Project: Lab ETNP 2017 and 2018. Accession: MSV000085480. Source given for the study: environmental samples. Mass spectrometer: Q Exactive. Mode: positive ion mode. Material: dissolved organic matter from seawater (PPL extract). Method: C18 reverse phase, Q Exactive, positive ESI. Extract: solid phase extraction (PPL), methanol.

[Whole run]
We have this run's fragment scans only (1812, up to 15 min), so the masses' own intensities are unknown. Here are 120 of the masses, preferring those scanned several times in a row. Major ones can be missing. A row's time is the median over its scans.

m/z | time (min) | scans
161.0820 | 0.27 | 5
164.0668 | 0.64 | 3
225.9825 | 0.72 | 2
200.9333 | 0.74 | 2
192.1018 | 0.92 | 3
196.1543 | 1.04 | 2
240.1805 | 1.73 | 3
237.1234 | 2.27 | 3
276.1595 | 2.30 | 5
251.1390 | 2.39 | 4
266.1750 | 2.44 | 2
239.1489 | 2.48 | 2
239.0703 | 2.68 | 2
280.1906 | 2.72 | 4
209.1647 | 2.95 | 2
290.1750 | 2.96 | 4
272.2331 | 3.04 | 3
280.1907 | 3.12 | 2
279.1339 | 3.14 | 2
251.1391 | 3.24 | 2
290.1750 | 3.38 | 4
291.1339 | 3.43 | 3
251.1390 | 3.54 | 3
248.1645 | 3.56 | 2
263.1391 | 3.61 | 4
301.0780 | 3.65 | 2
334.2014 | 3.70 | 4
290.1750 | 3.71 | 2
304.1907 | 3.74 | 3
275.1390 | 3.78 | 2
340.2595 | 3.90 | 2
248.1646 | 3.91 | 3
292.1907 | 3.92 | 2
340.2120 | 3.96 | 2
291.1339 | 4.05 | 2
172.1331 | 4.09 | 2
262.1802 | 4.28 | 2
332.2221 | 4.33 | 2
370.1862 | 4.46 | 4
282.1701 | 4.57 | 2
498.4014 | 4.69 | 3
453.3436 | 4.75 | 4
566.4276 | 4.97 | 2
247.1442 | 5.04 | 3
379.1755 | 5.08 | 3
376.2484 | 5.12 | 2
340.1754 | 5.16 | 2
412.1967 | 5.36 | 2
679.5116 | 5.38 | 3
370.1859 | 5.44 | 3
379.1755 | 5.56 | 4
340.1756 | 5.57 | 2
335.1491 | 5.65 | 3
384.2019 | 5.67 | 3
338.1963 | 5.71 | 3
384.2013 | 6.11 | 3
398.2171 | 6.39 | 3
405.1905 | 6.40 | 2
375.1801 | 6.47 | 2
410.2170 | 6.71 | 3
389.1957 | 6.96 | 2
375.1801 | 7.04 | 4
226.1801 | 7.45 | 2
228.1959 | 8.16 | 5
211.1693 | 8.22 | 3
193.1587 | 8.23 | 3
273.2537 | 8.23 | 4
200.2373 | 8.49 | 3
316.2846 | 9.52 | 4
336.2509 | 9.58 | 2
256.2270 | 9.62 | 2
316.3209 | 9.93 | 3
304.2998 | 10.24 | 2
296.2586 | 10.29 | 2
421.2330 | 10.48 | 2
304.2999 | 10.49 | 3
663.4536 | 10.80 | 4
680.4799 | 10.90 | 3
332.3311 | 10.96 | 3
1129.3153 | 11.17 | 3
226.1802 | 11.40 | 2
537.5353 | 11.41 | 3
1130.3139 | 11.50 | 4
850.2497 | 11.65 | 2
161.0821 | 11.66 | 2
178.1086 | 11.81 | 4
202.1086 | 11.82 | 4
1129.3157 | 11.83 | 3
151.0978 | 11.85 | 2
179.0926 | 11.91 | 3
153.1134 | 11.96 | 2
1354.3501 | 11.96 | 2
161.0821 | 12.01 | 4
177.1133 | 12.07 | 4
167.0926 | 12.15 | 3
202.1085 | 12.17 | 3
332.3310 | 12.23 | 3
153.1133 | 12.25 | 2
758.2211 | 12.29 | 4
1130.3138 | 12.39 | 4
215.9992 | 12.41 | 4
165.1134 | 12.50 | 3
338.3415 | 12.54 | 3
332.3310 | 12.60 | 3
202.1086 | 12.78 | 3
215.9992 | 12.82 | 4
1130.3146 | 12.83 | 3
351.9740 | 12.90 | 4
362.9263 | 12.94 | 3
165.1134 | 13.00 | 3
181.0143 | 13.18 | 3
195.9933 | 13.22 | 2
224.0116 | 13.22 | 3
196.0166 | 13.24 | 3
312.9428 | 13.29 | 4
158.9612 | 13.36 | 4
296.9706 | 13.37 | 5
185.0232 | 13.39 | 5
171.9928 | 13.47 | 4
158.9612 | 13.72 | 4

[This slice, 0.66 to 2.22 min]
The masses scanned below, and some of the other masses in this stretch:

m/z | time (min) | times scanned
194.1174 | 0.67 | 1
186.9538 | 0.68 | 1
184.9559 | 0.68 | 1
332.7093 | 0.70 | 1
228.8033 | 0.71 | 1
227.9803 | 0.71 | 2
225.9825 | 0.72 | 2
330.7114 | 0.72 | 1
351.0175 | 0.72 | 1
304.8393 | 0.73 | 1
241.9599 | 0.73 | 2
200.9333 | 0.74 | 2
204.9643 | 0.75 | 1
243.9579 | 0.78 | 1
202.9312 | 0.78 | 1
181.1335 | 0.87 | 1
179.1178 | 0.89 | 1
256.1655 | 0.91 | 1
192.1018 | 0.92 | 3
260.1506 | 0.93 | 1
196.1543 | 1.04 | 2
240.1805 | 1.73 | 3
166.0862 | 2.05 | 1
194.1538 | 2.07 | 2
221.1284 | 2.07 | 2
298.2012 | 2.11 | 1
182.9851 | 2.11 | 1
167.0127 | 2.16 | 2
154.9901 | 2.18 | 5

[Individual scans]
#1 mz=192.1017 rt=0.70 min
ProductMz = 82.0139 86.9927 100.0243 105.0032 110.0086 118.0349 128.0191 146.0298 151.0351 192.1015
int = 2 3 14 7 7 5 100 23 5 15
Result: Tentative composition C11H14NO2+. This ion alone may not settle the call. Much of the strong signal is not assigned to this ion.

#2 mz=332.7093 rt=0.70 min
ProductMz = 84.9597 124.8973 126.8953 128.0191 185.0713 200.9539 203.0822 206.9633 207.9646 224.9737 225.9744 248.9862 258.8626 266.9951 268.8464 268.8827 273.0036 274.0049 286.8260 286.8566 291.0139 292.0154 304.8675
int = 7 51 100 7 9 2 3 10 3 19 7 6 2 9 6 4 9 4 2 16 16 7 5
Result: Likely inorganic or metal-containing ion.

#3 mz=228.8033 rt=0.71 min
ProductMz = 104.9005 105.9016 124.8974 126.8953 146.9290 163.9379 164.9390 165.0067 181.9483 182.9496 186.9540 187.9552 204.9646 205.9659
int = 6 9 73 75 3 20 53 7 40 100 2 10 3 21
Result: Likely inorganic or metal-containing ion.

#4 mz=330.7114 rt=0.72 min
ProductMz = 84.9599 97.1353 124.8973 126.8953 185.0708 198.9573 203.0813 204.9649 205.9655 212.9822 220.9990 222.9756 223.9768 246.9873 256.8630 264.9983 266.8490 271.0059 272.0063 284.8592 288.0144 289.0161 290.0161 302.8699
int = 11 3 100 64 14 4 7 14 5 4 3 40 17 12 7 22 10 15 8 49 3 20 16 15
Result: Likely inorganic or metal-containing ion.

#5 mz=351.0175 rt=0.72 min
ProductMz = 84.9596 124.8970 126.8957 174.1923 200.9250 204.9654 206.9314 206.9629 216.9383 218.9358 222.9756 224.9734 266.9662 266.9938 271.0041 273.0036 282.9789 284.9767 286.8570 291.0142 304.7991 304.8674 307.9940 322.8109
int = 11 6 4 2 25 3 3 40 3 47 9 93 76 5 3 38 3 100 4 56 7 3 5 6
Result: Likely inorganic or metal-containing ion.

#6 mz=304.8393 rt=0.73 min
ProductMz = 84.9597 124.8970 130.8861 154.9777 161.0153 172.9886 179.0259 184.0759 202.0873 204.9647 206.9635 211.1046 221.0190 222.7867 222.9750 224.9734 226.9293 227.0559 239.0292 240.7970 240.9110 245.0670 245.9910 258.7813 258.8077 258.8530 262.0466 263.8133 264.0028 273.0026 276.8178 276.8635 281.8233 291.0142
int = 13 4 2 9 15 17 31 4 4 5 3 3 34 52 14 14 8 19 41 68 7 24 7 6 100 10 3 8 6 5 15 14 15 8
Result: Likely inorganic or metal-containing ion.

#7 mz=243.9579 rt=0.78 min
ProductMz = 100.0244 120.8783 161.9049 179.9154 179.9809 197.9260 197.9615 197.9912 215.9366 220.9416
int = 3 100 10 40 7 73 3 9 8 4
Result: Likely inorganic or metal-containing ion.

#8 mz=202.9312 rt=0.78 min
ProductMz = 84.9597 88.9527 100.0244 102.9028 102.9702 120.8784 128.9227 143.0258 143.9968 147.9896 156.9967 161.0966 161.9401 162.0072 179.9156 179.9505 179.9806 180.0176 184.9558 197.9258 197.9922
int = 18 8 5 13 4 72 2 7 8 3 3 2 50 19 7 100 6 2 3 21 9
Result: Likely inorganic or metal-containing ion.

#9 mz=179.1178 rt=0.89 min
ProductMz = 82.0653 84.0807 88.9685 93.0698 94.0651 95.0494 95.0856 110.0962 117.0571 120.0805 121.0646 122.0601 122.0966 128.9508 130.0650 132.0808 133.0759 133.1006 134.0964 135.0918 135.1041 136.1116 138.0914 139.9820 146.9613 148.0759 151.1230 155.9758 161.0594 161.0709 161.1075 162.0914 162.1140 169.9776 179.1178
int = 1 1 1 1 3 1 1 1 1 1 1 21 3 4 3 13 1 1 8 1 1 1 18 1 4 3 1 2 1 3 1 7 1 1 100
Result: The ion is C10H15N2O+.
Assigned peaks:
  m/z 179.1178 precursor
  m/z 162.0914 C10H12NO+
  m/z 148.0759 C9H10NO+
  m/z 138.0914 C8H12NO+
  m/z 134.0964 C9H12N+
  m/z 132.0808 C9H10N+
  m/z 130.0650 C9H8N+
  m/z 122.0966 C8H12N+
  m/z 122.0601 C7H8NO+
  m/z 120.0805 C8H10N+
  m/z 110.0962 C7H12N+
  m/z 95.0856 C7H11+
  m/z 94.0651 C6H8N+
  m/z 93.0698 C7H9+
  m/z 82.0653 C5H8N+

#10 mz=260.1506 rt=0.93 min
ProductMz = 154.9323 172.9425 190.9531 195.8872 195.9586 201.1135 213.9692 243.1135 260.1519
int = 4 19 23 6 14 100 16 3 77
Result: No formula scored well. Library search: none.

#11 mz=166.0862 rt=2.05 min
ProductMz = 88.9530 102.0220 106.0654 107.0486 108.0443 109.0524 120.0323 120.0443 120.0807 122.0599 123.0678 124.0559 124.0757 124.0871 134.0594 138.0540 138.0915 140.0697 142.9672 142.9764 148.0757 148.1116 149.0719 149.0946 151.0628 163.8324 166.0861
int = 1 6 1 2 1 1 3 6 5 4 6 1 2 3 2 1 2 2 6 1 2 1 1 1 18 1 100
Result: C9H12NO2+; most likely C9H11NO2 as [M+H]+. No structure assigned.
Assigned peaks:
  m/z 166.0861 precursor
  m/z 151.0628 C8H9NO2+•
  m/z 148.0757 C9H10NO+
  m/z 140.0697 C7H10NO2+
  m/z 138.0915 C8H12NO+
  m/z 134.0594 C8H8NO+
  m/z 124.0757 C7H10NO+
  m/z 123.0678 C7H9NO+•
  m/z 122.0599 C7H8NO+
  m/z 120.0807 C8H10N+
  m/z 120.0443 C7H6NO+
  m/z 108.0443 C6H6NO+
  m/z 107.0486 C7H7O+
  m/z 106.0654 C7H8N+

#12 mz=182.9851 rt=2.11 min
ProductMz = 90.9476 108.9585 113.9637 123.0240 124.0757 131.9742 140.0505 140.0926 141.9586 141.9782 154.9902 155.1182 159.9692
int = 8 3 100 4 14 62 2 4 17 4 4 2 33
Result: Likely inorganic or metal-containing ion.

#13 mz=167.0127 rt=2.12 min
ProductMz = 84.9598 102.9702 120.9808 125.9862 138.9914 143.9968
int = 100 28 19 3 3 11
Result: Likely inorganic or metal-containing ion.

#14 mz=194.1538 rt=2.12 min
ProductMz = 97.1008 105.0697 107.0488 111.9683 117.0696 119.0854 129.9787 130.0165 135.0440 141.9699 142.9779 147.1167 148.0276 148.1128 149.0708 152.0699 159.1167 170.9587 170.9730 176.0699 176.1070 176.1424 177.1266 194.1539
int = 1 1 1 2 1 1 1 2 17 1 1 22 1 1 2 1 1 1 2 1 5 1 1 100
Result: The ion is C12H20NO+.

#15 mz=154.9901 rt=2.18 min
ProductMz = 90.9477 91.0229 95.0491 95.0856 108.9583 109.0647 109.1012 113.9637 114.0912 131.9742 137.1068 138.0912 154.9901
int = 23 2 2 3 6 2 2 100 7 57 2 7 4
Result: Likely iron adduct ion: FeC4H7N2O+.

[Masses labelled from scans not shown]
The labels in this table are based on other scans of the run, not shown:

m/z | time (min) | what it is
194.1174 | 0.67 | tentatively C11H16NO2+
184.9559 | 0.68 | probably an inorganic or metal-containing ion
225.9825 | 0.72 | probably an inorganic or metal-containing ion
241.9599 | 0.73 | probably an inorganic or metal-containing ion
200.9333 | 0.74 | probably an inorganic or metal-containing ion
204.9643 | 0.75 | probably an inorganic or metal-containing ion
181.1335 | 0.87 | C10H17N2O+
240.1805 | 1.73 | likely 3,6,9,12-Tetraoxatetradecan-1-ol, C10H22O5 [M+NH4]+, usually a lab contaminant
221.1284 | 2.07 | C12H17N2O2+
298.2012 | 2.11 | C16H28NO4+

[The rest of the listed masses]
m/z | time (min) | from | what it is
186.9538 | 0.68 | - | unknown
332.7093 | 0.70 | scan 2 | probably an inorganic or metal-containing ion
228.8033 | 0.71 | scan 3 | probably an inorganic or metal-containing ion
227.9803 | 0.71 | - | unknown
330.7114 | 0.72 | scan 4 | probably an inorganic or metal-containing ion
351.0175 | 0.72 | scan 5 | probably an inorganic or metal-containing ion
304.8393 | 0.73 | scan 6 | probably an inorganic or metal-containing ion
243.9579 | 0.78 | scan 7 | probably an inorganic or metal-containing ion
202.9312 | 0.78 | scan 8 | probably an inorganic or metal-containing ion
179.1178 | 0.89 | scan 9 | C10H15N2O+
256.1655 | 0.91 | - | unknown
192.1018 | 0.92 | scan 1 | tentatively C11H14NO2+ (the spectrum may be mixed)
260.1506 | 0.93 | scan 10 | unknown
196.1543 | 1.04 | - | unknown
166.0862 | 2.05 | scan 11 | probably C9H11NO2 [M+H]+
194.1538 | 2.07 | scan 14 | probably C12H20NO+
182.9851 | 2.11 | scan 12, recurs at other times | probably an inorganic or metal-containing ion (perhaps background, or a peak's tail)
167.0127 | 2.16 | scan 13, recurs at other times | probably an inorganic or metal-containing ion (perhaps background, or a peak's tail)
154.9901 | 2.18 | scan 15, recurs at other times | probably an iron adduct ion (perhaps background, or a peak's tail)